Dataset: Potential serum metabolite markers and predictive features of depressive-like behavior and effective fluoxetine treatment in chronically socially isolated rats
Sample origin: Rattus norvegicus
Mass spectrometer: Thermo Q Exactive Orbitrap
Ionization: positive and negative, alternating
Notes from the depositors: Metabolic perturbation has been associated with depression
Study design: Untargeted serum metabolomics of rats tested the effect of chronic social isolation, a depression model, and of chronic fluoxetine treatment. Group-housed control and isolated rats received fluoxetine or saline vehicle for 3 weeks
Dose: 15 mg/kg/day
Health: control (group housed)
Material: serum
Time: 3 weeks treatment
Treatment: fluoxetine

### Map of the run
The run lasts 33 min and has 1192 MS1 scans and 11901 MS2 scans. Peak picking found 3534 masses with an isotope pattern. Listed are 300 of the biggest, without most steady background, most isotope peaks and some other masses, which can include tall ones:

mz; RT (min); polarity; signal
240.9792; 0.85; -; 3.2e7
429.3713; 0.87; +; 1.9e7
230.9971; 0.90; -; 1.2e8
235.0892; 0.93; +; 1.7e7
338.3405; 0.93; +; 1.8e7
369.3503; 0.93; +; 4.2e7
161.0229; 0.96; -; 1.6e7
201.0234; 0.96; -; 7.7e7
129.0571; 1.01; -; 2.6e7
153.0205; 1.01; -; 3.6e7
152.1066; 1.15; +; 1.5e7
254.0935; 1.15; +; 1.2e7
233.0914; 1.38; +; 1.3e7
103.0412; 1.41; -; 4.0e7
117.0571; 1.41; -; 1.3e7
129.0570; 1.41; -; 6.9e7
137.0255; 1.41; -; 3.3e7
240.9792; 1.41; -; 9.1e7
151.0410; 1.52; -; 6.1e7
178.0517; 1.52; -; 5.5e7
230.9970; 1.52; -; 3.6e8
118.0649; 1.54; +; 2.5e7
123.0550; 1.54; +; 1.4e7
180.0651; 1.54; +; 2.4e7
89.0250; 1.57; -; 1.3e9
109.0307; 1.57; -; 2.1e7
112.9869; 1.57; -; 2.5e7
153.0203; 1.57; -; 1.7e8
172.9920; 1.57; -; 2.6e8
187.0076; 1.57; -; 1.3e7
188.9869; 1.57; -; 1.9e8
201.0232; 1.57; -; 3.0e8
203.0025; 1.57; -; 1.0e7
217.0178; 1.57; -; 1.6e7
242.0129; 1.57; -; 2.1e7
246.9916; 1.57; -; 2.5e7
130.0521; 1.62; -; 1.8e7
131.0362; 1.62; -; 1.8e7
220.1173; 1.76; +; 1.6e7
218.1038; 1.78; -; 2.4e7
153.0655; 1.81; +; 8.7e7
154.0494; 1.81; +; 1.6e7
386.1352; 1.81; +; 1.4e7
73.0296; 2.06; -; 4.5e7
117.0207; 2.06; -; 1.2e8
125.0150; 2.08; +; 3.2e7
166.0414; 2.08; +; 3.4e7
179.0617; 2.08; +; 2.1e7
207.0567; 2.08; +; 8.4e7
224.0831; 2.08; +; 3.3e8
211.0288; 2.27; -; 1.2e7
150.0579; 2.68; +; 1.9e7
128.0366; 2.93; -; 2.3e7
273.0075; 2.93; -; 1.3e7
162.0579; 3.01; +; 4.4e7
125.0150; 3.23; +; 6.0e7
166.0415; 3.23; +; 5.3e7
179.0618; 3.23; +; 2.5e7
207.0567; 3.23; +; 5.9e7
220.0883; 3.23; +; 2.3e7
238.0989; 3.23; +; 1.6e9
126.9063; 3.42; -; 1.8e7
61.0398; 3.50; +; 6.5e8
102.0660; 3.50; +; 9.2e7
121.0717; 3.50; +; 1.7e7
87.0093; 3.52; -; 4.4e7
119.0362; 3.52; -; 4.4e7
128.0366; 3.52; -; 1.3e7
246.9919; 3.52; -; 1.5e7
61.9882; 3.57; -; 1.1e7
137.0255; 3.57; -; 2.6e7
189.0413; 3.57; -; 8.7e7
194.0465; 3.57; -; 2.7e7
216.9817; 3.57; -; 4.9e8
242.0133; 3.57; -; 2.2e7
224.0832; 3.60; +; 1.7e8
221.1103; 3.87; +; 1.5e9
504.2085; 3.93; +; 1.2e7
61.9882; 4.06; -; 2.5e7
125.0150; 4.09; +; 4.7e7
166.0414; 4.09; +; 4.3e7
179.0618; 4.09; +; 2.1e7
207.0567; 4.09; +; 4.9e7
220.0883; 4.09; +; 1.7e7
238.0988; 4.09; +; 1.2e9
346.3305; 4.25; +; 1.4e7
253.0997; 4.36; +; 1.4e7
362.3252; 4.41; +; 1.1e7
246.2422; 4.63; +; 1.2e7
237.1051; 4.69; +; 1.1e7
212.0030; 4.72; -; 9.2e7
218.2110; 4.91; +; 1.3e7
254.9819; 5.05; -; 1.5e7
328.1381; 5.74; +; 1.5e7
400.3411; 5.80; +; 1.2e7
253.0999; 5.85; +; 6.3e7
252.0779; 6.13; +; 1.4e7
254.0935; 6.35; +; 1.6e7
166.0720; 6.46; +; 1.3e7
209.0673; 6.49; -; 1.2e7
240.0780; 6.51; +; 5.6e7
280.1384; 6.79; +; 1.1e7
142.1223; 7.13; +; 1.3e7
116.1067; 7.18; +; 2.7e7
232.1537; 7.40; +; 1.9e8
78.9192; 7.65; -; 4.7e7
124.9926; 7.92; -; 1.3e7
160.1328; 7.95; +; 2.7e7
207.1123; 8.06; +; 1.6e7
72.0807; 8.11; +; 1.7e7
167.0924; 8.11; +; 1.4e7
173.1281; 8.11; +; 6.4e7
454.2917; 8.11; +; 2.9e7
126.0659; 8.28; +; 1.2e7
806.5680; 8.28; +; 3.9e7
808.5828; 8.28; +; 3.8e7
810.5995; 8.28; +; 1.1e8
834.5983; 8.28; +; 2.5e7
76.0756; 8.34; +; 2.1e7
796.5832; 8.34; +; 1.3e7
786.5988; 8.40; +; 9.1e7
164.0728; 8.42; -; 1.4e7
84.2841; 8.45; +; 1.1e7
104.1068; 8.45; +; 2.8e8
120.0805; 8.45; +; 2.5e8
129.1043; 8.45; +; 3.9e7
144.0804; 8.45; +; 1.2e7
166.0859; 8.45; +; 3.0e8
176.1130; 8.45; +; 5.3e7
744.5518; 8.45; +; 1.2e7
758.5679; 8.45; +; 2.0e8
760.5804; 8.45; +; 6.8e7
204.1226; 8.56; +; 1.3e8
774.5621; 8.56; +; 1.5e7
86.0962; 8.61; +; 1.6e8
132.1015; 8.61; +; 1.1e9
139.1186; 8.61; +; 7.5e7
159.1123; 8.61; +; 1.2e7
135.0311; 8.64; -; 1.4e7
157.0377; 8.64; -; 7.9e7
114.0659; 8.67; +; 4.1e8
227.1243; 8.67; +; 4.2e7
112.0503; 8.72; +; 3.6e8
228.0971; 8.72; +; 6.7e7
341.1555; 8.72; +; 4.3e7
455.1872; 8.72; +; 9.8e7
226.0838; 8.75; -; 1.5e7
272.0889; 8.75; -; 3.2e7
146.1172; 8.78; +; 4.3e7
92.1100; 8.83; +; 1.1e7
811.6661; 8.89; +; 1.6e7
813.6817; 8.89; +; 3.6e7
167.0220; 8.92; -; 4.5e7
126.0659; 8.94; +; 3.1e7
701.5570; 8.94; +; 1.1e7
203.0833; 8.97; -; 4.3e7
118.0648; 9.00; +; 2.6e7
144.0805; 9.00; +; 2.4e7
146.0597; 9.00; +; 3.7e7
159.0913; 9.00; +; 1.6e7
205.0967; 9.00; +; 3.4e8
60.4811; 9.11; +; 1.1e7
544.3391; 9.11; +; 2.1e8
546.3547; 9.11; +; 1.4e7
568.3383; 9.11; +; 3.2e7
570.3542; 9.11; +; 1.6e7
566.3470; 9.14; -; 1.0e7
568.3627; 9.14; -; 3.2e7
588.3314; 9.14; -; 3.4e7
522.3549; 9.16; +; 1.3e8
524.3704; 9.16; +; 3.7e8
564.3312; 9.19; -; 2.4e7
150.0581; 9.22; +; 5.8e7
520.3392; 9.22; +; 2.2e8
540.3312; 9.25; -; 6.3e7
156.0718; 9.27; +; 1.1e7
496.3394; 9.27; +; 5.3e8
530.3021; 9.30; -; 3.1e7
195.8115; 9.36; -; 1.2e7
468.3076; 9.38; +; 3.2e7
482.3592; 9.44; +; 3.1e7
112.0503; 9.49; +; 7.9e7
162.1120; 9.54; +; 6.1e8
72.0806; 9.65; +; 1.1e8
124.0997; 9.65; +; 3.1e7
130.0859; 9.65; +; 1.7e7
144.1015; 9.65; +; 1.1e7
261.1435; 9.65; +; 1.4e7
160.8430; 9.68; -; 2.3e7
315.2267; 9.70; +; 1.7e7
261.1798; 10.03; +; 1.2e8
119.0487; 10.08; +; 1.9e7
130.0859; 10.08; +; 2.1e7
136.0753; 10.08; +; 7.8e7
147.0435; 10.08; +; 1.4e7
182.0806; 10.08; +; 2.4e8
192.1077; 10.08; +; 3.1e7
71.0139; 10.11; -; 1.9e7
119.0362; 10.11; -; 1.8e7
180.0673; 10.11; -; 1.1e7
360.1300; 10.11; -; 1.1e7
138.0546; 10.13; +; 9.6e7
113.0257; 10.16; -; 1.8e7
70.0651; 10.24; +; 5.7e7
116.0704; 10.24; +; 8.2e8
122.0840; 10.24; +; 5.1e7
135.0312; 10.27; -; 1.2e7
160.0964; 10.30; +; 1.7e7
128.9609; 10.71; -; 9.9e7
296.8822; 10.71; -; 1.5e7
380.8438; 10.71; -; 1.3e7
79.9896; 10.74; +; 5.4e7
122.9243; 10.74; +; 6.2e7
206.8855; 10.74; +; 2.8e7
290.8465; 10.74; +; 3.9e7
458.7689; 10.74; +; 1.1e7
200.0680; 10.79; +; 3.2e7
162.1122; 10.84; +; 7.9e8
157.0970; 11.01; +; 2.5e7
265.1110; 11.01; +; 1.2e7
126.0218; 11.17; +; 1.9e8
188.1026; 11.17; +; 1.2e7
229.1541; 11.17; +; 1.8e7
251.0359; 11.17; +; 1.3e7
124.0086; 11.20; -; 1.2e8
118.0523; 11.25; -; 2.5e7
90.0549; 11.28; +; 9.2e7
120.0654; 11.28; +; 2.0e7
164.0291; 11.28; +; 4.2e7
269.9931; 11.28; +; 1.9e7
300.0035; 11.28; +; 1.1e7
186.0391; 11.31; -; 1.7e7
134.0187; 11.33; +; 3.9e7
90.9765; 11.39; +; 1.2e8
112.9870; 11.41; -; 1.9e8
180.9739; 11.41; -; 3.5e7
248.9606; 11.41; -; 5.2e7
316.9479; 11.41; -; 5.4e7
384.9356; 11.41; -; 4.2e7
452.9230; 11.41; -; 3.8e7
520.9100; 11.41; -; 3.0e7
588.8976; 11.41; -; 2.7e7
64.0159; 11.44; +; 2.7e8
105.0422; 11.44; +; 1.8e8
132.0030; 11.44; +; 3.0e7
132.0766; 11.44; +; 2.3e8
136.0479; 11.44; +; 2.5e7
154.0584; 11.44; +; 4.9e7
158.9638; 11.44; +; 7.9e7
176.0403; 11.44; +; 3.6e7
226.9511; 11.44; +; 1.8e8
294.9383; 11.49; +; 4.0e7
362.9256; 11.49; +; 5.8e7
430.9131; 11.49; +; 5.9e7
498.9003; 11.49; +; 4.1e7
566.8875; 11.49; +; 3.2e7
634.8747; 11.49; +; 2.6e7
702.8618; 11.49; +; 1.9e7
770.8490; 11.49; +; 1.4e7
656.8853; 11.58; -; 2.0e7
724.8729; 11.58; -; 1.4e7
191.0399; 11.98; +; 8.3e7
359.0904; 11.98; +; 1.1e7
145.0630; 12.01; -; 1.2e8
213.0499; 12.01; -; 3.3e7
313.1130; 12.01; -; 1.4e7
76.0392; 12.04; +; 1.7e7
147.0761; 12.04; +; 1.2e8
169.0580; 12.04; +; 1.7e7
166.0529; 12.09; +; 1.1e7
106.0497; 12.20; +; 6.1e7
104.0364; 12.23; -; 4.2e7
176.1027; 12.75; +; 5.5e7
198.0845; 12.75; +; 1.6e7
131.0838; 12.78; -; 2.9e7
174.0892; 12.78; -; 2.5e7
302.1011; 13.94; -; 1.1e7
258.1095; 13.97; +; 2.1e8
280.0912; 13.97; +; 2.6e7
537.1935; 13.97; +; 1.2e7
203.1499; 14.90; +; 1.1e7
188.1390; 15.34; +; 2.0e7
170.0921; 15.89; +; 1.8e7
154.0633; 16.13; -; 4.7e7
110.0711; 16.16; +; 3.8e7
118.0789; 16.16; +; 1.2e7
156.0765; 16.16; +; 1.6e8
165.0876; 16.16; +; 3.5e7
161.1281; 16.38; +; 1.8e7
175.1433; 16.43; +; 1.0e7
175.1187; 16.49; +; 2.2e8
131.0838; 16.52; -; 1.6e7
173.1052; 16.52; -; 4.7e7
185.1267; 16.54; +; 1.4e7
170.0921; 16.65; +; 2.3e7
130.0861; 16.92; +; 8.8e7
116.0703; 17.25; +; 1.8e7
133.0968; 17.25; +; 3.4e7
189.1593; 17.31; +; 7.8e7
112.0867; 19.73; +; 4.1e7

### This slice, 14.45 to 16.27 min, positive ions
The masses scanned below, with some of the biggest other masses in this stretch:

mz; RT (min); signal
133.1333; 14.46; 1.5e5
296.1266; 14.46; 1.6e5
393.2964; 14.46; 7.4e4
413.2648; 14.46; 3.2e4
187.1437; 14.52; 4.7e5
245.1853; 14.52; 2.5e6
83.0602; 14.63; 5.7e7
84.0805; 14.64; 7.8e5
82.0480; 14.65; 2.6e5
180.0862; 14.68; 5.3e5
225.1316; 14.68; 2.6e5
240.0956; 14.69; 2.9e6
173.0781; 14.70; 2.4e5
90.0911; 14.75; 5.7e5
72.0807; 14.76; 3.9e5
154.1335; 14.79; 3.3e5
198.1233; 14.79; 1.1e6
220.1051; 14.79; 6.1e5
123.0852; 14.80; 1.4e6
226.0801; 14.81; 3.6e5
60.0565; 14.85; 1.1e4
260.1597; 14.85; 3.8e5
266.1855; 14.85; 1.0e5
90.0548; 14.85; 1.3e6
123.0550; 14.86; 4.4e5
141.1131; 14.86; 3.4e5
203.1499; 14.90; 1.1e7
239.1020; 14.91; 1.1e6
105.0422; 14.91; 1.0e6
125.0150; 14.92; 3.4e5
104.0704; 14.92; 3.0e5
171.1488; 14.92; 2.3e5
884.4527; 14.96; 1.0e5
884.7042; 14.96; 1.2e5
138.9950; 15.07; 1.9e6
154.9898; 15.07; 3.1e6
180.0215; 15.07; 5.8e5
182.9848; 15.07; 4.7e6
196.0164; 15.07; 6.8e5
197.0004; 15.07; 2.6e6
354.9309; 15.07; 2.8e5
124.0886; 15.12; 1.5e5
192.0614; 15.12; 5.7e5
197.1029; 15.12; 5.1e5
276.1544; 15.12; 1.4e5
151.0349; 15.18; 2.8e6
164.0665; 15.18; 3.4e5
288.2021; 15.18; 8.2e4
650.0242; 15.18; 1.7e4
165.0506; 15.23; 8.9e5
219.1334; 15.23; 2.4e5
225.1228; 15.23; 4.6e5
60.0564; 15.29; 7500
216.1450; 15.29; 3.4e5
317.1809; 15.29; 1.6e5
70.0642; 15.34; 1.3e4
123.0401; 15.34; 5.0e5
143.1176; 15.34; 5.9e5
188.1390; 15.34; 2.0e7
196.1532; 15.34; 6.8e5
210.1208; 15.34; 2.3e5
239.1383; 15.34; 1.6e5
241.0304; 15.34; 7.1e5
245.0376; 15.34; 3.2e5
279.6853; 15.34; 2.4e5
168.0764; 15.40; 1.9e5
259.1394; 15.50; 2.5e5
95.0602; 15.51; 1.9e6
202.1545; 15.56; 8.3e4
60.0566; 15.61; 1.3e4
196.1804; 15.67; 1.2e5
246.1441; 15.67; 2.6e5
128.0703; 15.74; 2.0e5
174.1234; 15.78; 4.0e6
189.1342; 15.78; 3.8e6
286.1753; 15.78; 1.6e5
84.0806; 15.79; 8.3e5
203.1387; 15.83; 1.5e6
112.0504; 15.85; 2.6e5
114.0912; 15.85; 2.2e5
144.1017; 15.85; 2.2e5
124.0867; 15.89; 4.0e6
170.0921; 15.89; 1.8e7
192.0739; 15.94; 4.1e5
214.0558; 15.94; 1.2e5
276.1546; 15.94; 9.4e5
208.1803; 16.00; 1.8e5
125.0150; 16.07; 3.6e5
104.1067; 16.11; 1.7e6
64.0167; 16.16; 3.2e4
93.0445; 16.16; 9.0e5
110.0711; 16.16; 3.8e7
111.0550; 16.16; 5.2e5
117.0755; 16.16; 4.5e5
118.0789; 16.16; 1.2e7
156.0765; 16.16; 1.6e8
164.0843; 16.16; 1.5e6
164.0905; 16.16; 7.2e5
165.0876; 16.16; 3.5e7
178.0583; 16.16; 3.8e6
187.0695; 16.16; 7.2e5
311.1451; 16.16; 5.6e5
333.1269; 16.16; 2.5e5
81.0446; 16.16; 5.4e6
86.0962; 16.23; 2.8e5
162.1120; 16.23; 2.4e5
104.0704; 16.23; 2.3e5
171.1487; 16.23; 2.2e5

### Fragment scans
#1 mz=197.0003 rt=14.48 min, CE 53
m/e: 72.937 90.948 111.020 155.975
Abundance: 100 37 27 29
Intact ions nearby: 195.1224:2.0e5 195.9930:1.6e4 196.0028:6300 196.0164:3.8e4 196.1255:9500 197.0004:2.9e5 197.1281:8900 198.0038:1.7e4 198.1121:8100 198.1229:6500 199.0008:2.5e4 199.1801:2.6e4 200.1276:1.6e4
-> Reads as inorganic or metal-containing ion. (p = 0.65)

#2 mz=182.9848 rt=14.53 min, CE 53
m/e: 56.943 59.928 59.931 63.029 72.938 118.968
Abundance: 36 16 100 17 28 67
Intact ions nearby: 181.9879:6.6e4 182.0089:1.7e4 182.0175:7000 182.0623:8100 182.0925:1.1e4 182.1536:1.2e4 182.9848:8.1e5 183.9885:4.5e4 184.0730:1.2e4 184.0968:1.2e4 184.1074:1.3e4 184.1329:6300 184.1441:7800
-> Reads as inorganic or metal-containing ion. (p = 0.80)

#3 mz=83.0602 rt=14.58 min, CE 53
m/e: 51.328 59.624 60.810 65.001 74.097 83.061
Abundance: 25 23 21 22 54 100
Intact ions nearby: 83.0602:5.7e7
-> Composition C4H7N2+; not identified further. A better scan would help confirm this. Some main peaks are unassigned, so the spectrum may be mixed.

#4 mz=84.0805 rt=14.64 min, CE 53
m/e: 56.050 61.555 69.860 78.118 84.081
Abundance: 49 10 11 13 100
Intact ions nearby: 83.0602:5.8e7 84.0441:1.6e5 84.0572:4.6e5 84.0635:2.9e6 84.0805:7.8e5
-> Composition C5H10N+; not identified further. A better scan would help confirm this. (p = 0.98) The spectrum may be mixed.
Fragment ions:
  84.081 = precursor
  56.050 = C3H6N+ (loss of C2H4)
Ranked candidates for C5H11NO [M+H-H2O]+:
  N-Butylformamide, CCCCNC=O, p=0.16
  Diethylformamide, CCN(C=O)CC, p=0.03
  something else, p=0.81

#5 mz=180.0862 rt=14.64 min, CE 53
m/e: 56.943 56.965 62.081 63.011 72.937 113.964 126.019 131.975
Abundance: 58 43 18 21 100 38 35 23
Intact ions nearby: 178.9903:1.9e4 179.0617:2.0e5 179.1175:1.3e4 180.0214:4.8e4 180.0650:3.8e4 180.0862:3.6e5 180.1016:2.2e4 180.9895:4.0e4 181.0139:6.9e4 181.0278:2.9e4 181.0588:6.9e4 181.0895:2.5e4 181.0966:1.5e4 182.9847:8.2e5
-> Reads as inorganic or metal-containing ion. (p = 0.80)

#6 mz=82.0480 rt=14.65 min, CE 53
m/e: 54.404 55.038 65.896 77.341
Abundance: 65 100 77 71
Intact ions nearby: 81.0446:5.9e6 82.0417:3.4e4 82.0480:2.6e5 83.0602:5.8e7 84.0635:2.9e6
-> Composition C4H5N2+; not identified further. The selected precursor is its M+1 isotope peak.

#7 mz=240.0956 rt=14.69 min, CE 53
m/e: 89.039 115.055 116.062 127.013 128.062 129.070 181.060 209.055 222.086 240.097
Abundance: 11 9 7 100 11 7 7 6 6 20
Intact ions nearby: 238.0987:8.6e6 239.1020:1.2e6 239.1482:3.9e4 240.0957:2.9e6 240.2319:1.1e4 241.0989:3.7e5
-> Composition C13H17ClNO+; not identified further. The selected precursor is its M+2 isotope peak.

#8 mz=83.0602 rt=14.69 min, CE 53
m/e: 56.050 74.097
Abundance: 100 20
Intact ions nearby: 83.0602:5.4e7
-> Likely formula C4H6N2 ([M+H]+, ion C4H7N2+). (p = 0.96).
Fragment ions:
  56.050 = C3H6N+ (loss of HCN)
Ranked candidates for C4H6N2 [M+H]+:
  Fomepizole, Cc1cn[nH]c1, p=0.21
  4-methylimidazole, Cc1cnc[nH]1, p=0.07
  something else, p=0.72

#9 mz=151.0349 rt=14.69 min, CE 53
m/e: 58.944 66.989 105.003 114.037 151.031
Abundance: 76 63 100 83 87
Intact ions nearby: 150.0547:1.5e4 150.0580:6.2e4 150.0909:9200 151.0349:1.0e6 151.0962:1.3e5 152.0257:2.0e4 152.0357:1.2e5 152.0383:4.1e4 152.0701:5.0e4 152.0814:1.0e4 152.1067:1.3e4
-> Likely magnesium adduct ion: MgC5H7N2O2+. A better scan would help confirm this. (p = 0.79)

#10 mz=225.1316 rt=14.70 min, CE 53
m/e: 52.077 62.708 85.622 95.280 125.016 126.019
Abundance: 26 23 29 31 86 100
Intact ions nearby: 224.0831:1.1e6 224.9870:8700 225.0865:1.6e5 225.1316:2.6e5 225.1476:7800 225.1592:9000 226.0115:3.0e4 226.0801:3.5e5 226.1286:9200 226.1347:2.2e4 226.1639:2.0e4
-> Composition C8H18N4NaO2+; not identified further. Another ion of the same compound would help confirm this. Some main peaks are unassigned, so the spectrum may be mixed.

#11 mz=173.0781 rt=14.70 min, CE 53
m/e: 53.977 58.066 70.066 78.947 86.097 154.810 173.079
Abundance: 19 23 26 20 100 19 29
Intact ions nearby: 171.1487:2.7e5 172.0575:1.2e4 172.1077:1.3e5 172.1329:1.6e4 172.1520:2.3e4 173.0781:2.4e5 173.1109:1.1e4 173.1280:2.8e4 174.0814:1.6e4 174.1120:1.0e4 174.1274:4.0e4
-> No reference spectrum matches. No formula scored well.

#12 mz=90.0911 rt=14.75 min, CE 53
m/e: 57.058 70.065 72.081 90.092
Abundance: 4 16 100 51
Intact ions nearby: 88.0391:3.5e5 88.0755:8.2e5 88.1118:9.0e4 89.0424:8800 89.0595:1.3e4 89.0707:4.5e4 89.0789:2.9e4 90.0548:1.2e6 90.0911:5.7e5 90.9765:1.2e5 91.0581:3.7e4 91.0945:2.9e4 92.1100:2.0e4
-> [M+H]+ of C4H11NO; best candidate, uncertain: Dimethylethanolamine, CN(C)CCO. (p = 0.58) Class: Organonitrogen compounds. The spectrum may be mixed.
Fragment ions:
  90.092 = precursor
  72.081 = C4H10N+ (loss of H2O)
Ranked candidates for C4H11NO [M+H]+:
  Dimethylethanolamine, CN(C)CCO, p=0.58
  something else, p=0.42

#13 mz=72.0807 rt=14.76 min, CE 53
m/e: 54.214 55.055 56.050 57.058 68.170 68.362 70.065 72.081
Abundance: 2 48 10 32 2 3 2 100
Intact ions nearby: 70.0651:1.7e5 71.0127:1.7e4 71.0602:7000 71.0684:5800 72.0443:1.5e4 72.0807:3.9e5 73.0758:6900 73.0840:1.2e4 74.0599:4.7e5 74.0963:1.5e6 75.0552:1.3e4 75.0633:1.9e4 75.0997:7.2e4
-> Composition C4H10N+; not identified further. (p = 1.00).
Fragment ions:
  72.081 = precursor
  56.050 = C3H6N+ (loss of CH4)
  55.055 = C4H7+ (loss of NH3)

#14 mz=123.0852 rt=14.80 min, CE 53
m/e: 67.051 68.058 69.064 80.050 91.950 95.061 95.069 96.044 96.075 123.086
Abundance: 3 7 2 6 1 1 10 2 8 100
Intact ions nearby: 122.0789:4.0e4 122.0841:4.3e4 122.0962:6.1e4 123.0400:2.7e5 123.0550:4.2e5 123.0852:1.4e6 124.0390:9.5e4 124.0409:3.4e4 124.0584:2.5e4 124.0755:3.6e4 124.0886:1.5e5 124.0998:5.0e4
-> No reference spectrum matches. No formula scored well. Losses from the precursor: HCN to 96.075.

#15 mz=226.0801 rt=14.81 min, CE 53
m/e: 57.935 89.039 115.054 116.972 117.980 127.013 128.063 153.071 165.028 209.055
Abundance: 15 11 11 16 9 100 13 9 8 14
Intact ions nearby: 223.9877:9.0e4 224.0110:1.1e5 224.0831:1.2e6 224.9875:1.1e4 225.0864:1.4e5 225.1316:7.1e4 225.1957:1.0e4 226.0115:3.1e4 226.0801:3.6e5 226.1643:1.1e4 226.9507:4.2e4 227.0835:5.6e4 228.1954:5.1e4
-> Composition C12H15ClNO+; not identified further. The selected precursor is its M+2 isotope peak.

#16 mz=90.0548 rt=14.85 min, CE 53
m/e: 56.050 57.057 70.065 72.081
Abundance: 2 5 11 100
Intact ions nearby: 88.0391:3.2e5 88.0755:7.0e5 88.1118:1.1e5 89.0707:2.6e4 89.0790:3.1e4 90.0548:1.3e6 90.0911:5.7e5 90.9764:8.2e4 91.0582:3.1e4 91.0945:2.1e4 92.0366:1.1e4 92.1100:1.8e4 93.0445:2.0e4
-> Composition C3H8NO2+; not identified further. Some main peaks are unassigned, so the spectrum may be mixed.

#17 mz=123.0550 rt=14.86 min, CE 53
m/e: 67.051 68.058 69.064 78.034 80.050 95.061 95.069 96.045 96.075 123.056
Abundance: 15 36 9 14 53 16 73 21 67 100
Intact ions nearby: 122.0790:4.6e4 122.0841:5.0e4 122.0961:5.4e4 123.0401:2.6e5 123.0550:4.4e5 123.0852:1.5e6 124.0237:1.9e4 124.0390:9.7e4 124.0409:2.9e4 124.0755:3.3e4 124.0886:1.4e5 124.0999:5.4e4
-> Composition C6H7N2O+; not identified further. The spectrum may be mixed.

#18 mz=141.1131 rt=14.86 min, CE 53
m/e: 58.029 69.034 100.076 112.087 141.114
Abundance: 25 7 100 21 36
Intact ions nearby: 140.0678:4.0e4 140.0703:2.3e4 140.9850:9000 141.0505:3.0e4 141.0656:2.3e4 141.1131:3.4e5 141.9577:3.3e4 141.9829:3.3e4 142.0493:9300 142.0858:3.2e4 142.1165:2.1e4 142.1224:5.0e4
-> Best ion formula, uncertain: C6H13N4+. Some main peaks are unassigned, so the spectrum may be mixed.

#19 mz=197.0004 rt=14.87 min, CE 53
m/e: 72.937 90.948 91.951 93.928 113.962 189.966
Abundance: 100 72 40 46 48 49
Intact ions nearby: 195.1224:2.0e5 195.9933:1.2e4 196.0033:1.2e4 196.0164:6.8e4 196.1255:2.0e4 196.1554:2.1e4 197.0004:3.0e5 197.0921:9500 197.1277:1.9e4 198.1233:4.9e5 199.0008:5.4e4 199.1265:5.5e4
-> Reads as inorganic or metal-containing ion. (p = 0.65)

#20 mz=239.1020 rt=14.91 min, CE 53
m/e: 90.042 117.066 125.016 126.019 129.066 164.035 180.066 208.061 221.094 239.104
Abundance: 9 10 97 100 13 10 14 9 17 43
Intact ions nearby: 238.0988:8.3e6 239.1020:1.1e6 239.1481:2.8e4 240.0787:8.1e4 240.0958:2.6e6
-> Composition C13H17ClNO+; not identified further. The selected precursor is its M+1 isotope peak.

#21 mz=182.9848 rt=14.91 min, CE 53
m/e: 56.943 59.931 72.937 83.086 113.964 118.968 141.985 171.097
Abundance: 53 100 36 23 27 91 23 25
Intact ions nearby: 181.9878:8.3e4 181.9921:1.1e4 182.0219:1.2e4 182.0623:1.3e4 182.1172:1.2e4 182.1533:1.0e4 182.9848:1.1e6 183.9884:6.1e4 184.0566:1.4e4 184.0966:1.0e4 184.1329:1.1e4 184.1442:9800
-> Reads as inorganic or metal-containing ion. (p = 0.80)

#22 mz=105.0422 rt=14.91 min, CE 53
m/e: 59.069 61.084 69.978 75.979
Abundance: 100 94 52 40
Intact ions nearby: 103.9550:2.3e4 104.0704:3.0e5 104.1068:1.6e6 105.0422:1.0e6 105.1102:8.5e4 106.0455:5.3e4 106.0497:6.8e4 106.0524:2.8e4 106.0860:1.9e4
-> Composition C4H6N2Na+; not identified further. Another ion of the same compound would help confirm this. Some main peaks are unassigned, so the spectrum may be mixed.

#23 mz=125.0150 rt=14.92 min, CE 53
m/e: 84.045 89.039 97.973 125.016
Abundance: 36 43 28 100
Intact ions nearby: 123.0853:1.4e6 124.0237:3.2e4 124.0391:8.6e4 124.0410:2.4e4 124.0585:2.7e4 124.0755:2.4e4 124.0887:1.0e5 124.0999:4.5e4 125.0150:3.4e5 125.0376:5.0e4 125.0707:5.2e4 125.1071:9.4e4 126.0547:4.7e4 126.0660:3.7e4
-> Best ion formula, uncertain: C7H6Cl+. A better scan would help confirm this.

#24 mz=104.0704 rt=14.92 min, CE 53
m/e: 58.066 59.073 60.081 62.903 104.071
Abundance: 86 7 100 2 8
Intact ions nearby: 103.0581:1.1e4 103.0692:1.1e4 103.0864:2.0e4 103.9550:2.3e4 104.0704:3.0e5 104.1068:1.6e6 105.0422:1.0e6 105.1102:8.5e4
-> Likely formula C4H9NO2 ([M+H]+, ion C4H10NO2+). (p = 0.74) The spectrum may be mixed.
Fragment ions:
  104.071 = precursor
  60.081 = C3H10N+ (loss of CO2)
  58.066 = C3H8N+ (loss of CH2O2)

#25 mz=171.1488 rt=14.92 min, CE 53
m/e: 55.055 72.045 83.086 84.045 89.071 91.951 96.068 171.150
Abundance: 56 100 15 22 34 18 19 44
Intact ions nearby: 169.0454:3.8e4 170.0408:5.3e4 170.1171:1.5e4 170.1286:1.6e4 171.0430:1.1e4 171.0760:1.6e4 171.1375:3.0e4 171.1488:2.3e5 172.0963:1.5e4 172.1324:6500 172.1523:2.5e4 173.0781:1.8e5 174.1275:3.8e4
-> [M+H]+ of C9H18N2O; best candidate, uncertain: 3-Cyclohexyl-1,1-dimethylurea, CN(C)C(=O)NC1CCCCC1. (p = 0.51).
Fragment ions:
  171.150 = precursor
  89.071 = C3H9N2O+ (loss of C6H10)
  84.045 = C4H6NO+ (loss of C5H13N)
  83.086 = C6H11+ (loss of C3H8N2O)
  72.045 = C3H6NO+ (loss of C6H13N)
  55.055 = C4H7+ (loss of C5H12N2O)
Ranked candidates for C9H18N2O [M+H]+:
  3-Cyclohexyl-1,1-dimethylurea, CN(C)C(=O)NC1CCCCC1, p=0.51
  something else, p=0.49

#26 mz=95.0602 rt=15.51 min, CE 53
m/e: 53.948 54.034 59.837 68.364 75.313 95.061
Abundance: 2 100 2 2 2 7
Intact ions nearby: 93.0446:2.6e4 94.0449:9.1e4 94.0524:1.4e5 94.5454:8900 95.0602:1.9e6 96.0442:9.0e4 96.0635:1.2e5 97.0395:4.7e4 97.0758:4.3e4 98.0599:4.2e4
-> Composition C5H7N2+; not identified further. (p = 0.99).
Fragment ions:
  95.061 = precursor
  54.034 = C3H4N+ (loss of C2H3N)

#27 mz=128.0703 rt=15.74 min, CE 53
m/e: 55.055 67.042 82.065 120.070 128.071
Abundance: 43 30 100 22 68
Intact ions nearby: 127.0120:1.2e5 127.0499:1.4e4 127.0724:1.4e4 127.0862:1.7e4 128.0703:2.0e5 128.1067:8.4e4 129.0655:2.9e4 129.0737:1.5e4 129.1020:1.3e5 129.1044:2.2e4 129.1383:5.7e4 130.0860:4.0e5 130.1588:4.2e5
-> Likely formula C6H9NO2 ([M+H]+, ion C6H10NO2+). (p = 0.70).
Fragment ions:
  128.071 = precursor
  82.065 = C5H8N+ (loss of CH2O2)
  55.055 = C4H7+ (loss of C2H3NO2)
Ranked candidates for C6H9NO2 [M+H]+:
  4-methyl-2-pyrroline-5-carboxylic acid, CC1C=CNC1C(=O)O, p=0.12
  2,3,4,5-tetrahydropyridine-2-carboxylic acid, O=C(O)C1CCCC=N1, p=0.08
  4-Methylene-proline, C=C1CNC(C(=O)O)C1, p=0.05
  something else, p=0.75

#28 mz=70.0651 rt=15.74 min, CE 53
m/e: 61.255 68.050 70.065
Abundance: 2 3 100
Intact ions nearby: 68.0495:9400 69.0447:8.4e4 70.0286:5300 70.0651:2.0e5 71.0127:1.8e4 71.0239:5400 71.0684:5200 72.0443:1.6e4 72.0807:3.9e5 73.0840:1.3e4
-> Composition C4H8N+; not identified further. Possibly formed in the source.

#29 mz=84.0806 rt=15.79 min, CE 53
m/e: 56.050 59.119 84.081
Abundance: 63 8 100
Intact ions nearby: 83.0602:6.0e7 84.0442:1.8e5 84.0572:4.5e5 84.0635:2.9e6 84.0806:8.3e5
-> Composition C5H10N+; not identified further. A better scan would help confirm this. (p = 0.98) The spectrum may be mixed.
Fragment ions:
  84.081 = precursor
  56.050 = C3H6N+ (loss of C2H4)
Ranked candidates for C5H9N [M+H]+:
  Pentanenitrile, CCCCC#N, p=0.14
  2-Methylbutyronitrile, CCC(C)C#N, p=0.04
  something else, p=0.82

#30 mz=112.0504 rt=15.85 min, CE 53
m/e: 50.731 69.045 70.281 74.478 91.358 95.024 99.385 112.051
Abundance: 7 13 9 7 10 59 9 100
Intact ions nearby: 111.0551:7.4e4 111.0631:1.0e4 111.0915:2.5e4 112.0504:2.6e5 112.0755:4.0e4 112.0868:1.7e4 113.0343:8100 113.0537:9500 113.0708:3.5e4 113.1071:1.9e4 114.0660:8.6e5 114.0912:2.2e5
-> Likely formula C4H5N3O ([M+H]+, ion C4H6N3O+). (p = 1.00).
Fragment ions:
  112.051 = precursor
  95.024 = C4H3N2O+ (loss of NH3)
  69.045 = C3H5N2+ (loss of HNCO)
Ranked candidates for C4H5N3O [M+H]+:
  Cytosine, N=c1ccnc(O)[nH]1, p=0.26
  4-methanimidoyl-1,3-dihydroimidazol-2-one, N=Cc1c[nH]c(=O)[nH]1, p=0.03
  something else, p=0.71

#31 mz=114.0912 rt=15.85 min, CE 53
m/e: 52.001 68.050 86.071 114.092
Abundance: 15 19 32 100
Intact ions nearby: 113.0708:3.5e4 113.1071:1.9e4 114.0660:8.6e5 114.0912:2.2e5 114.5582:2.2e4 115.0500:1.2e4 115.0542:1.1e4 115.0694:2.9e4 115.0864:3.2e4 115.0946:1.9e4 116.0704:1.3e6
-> Best ion formula, uncertain: C6H12NO+. The spectrum may be mixed.

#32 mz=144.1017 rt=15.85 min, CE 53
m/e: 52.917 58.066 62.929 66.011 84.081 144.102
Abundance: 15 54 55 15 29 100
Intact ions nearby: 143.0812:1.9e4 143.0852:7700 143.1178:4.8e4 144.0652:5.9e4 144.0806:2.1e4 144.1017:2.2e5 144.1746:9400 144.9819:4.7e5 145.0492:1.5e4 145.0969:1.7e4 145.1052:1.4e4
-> Composition C7H14NO2+; not identified further. (p = 0.95).
Fragment ions:
  144.102 = precursor
  84.081 = C5H10N+ (loss of C2H4O2)
  66.011 = C4H2O+•
  58.066 = C3H8N+ (loss of C4H6O2)

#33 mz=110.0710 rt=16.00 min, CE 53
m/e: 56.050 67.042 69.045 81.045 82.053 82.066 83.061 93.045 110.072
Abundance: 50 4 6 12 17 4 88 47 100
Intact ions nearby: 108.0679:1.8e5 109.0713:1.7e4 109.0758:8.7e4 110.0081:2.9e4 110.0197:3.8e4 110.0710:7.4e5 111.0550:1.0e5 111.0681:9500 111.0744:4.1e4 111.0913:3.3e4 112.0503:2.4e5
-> Composition C5H8N3+; not identified further. Possibly formed in the source. (p = 1.00).
Fragment ions:
  110.072 = precursor
  93.045 = C5H5N2+ (loss of NH3)
  83.061 = C4H7N2+ (loss of HCN)
  81.045 = C4H5N2+ (loss of CH3N)
  69.045 = C3H5N2+ (loss of C2H3N)
  56.050 = C3H6N+ (loss of C2H2N2)

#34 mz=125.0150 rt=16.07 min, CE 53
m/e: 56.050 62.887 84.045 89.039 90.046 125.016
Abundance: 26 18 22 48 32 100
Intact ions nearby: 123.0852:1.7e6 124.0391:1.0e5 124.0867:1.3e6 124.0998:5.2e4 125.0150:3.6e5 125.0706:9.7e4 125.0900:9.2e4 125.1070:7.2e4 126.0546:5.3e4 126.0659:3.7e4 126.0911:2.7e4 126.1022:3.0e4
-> Composition C7H6Cl+; not identified further. (p = 0.93).
Fragment ions:
  125.016 = precursor
  90.046 = C7H6+•
  89.039 = C7H5+ (loss of HCl)

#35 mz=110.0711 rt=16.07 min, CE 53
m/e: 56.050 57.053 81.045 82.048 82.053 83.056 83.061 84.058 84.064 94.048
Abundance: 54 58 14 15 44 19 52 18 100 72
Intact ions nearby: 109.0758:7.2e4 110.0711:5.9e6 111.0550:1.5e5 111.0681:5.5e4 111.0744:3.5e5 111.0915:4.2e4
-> Composition C5H8N3+; not identified further. Possibly formed in the source. Some main peaks are unassigned, so the spectrum may be mixed.

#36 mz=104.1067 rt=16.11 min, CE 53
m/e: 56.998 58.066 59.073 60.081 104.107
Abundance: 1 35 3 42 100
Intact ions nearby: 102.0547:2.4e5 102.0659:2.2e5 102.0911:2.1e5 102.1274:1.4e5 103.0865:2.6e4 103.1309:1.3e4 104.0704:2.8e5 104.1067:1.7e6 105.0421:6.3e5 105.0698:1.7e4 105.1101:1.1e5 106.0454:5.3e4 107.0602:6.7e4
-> C5H14NO, seen as [M]+; assigned to Choline, C[N+](C)(C)CCO. (p = 0.92). Class: Organonitrogen compounds.
Fragment ions:
  104.107 = precursor
  60.081 = C3H10N+ protonated trimethylamine
  58.066 = C3H8N+ dimethyliminium
Ranked candidates for C5H14NO [M]+:
  Choline, C[N+](C)(C)CCO, p=0.92
  something else, p=0.08

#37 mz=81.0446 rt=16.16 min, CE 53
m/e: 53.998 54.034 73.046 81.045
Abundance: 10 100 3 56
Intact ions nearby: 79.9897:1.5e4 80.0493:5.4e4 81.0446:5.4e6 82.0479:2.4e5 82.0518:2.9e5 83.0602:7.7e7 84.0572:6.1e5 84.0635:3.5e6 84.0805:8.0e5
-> Likely formula C4H4N2 ([M+H]+, ion C4H5N2+). (p = 0.96).
Fragment ions:
  81.045 = precursor
  54.034 = C3H4N+ (loss of HCN)

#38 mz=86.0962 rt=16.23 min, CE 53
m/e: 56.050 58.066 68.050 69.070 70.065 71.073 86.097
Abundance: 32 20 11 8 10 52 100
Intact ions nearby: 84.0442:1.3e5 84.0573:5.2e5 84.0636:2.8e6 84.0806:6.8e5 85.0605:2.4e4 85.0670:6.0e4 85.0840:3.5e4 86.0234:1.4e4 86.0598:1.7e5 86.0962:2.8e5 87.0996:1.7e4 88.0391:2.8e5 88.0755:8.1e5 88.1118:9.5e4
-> Composition C5H12N+; not identified further. (p = 1.00). Class: Organonitrogen compounds.
Fragment ions:
  86.097 = precursor
  70.065 = C4H8N+ (loss of CH4)
  69.070 = C5H9+ (loss of NH3)
  58.066 = C3H8N+ (loss of C2H4)
  56.050 = C3H6N+ (loss of C2H6)

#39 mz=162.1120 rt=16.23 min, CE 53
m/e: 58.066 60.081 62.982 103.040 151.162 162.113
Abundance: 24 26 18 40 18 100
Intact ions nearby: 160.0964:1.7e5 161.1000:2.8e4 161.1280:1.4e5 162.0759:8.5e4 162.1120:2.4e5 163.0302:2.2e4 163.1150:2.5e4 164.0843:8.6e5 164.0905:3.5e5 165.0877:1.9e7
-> Composition C7H16NO3+; not identified further. (p = 1.00).
Fragment ions:
  162.113 = precursor
  103.040 = C4H7O3+ (loss of C3H9N)
  60.081 = C3H10N+ (loss of C4H6O3)
  58.066 = C3H8N+ (loss of C4H8O3)

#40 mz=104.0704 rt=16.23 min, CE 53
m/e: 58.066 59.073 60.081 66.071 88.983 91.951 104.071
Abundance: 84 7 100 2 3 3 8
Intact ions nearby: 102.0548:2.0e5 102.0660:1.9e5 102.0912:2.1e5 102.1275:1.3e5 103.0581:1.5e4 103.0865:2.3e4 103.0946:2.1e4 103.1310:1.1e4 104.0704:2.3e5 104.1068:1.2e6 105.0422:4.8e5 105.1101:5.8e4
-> Likely formula C4H9NO2 ([M+H]+, ion C4H10NO2+). (p = 0.74) The spectrum may be mixed.
Fragment ions:
  104.071 = precursor
  60.081 = C3H10N+ (loss of CO2)
  58.066 = C3H8N+ (loss of CH2O2)

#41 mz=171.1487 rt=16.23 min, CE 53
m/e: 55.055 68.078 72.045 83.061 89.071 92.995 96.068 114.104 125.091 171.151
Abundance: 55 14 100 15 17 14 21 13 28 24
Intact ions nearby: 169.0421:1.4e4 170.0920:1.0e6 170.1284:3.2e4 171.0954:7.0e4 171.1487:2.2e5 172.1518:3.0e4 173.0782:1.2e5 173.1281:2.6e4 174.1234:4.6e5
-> Likely formula C9H18N2O ([M+H]+, ion C9H19N2O+). (p = 0.91).
Fragment ions:
  171.151 = precursor
  89.071 = C3H9N2O+ (loss of C6H10)
  83.061 = C4H7N2+ (loss of C5H12O)
  72.045 = C3H6NO+ (loss of C6H13N)
  55.055 = C4H7+ (loss of C5H12N2O)
Ranked candidates for C9H18N2O [M+H]+:
  3-Cyclohexyl-1,1-dimethylurea, CN(C)C(=O)NC1CCCCC1, p=0.11
  N,N,4,4,6-pentamethyl-5,6-dihydro-1,3-oxazin-2-amine, CC1CC(C)(C)N=C(N(C)C)O1, p=0.06
  something else, p=0.83

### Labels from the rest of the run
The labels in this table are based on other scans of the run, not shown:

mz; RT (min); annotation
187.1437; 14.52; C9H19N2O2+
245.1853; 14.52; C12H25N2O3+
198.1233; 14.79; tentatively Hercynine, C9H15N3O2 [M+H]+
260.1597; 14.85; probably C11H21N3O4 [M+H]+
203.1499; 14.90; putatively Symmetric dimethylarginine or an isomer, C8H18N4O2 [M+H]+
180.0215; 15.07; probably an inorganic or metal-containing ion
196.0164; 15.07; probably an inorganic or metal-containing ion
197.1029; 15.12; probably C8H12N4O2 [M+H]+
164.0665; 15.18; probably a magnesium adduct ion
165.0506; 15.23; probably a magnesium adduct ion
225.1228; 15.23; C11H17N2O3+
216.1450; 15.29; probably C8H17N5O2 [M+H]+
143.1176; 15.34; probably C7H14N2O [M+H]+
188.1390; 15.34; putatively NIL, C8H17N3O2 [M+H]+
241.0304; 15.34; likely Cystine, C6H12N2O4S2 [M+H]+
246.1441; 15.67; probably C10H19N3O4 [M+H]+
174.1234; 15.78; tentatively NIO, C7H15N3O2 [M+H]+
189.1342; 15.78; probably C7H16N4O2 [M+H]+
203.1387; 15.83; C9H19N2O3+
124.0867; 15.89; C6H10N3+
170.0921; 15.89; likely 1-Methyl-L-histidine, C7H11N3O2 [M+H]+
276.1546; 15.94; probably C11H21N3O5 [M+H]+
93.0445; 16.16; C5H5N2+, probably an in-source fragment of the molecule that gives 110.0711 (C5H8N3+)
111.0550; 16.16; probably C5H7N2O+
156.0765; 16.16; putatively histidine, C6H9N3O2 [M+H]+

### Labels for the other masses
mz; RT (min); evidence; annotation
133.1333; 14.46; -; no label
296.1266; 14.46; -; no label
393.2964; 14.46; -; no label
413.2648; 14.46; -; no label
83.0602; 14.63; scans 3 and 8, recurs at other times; probably C4H6N2 [M+H]+ (perhaps background, or a peak's tail)
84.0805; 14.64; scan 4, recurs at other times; probably C5H10N+ (the spectrum may be mixed) (perhaps background, or a peak's tail)
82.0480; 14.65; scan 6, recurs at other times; perhaps an isotope peak of C4H5N2+ (perhaps background, or a peak's tail)
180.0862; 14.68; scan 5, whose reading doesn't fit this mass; no label
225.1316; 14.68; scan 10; probably C8H18N4NaO2+ (the spectrum may be mixed)
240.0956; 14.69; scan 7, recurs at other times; perhaps an isotope peak of C13H17ClNO+ (perhaps background, or a peak's tail)
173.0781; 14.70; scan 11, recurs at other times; no label (perhaps background, or a peak's tail)
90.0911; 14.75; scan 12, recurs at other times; tentatively Dimethylethanolamine, C4H11NO [M+H]+ (the spectrum may be mixed) (perhaps background, or a peak's tail)
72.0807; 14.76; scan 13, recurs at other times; C4H10N+ (perhaps background, or a peak's tail)
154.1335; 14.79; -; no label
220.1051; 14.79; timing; probably [M+Na]+ of the molecule that gives 198.1233 (tentatively Hercynine)
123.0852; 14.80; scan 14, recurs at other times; no label (perhaps background, or a peak's tail)
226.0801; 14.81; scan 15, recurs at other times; perhaps an isotope peak of C12H15ClNO+ (perhaps background, or a peak's tail)
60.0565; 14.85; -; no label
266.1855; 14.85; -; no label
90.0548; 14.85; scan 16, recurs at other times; probably C3H8NO2+ (the spectrum may be mixed) (perhaps background, or a peak's tail)
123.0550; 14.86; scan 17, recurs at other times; probably C6H7N2O+ (the spectrum may be mixed) (perhaps background, or a peak's tail)
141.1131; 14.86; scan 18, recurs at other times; tentatively C6H13N4+ (the spectrum may be mixed) (perhaps background, or a peak's tail)
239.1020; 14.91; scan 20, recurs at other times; perhaps an isotope peak of C13H17ClNO+ (perhaps background, or a peak's tail)
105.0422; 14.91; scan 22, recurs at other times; probably C4H6N2Na+ (the spectrum may be mixed) (perhaps background, or a peak's tail)
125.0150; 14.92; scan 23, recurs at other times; tentatively C7H6Cl+ (perhaps background, or a peak's tail)
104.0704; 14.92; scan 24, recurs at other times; probably C4H9NO2 [M+H]+ (the spectrum may be mixed) (perhaps background, or a peak's tail)
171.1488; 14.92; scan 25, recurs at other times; tentatively 3-Cyclohexyl-1,1-dimethylurea, C9H18N2O [M+H]+ (perhaps background, or a peak's tail)
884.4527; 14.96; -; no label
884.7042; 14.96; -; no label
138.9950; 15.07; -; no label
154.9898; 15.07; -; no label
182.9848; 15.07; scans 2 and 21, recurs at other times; probably an inorganic or metal-containing ion (perhaps background, or a peak's tail)
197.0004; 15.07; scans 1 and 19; probably an inorganic or metal-containing ion
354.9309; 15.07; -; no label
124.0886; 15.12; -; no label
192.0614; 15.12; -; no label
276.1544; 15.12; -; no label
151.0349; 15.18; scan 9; probably a magnesium adduct ion
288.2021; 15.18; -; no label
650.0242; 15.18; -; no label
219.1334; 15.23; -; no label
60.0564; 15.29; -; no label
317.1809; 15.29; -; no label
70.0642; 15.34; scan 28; probably C4H8N+
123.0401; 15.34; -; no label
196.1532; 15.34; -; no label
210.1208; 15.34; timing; probably [M+Na]+ of the molecule that gives 188.1390 (putatively NIL)
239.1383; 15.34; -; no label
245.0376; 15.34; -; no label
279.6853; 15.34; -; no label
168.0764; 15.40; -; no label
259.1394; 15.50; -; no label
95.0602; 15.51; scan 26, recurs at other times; C5H7N2+ (perhaps background, or a peak's tail)
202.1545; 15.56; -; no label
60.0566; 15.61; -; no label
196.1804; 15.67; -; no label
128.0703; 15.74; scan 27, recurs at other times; probably C6H9NO2 [M+H]+ (perhaps background, or a peak's tail)
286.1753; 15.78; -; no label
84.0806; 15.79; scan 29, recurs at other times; probably C5H10N+ (the spectrum may be mixed) (perhaps background, or a peak's tail)
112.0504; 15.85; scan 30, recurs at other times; probably C4H5N3O [M+H]+ (perhaps background, or a peak's tail)
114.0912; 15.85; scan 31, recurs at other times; tentatively C6H12NO+ (the spectrum may be mixed) (perhaps background, or a peak's tail)
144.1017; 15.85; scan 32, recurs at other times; C7H14NO2+ (perhaps background, or a peak's tail)
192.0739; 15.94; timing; probably [M+Na]+ of the molecule that gives 170.0921 (likely 1-Methyl-L-histidine)
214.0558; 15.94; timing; probably [M+2Na-H]+ of the molecule that gives 170.0921 (likely 1-Methyl-L-histidine)
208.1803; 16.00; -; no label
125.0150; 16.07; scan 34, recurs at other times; C7H6Cl+ (perhaps background, or a peak's tail)
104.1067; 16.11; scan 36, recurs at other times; Choline, C5H14NO [M]+ (perhaps background, or a peak's tail)
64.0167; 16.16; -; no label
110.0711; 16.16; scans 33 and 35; C5H8N3+
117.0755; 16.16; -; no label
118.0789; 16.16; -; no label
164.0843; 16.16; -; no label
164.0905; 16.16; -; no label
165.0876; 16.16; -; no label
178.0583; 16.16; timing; probably [M+Na]+ of the molecule that gives 156.0765 (putatively histidine)
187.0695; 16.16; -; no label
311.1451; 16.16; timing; probably [2M+H]+ of the molecule that gives 156.0765 (putatively histidine)
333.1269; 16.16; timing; probably [2M+Na]+ of the molecule that gives 156.0765 (putatively histidine)
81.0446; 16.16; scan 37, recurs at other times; probably C4H4N2 [M+H]+ (perhaps background, or a peak's tail)
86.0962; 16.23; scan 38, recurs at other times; C5H12N+ (perhaps background, or a peak's tail)
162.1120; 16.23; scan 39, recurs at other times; C7H16NO3+ (perhaps background, or a peak's tail)
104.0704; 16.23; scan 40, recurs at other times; probably C4H9NO2 [M+H]+ (the spectrum may be mixed) (perhaps background, or a peak's tail)
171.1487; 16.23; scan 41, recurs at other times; probably C9H18N2O [M+H]+ (perhaps background, or a peak's tail)

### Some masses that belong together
- At 14.79 min, 2 masses probably come from one molecule, tentatively Hercynine (C9H15N3O2): 198.1233 [M+H]+ and 220.1051 [M+Na]+.
- At 15.34 min, 2 masses probably come from one molecule, putatively NIL (C8H17N3O2): 188.1390 [M+H]+ and 210.1208 [M+Na]+.
- At 15.89 min, 3 masses probably come from one molecule, likely 1-Methyl-L-histidine (C7H11N3O2): 170.0921 [M+H]+, 192.0739 [M+Na]+ and 214.0558 [M+2Na-H]+.
- At 16.16 min, 4 masses probably come from one molecule, putatively histidine (C6H9N3O2): 156.0765 [M+H]+, 178.0583 [M+Na]+, 311.1451 [2M+H]+ and 333.1269 [2M+Na]+.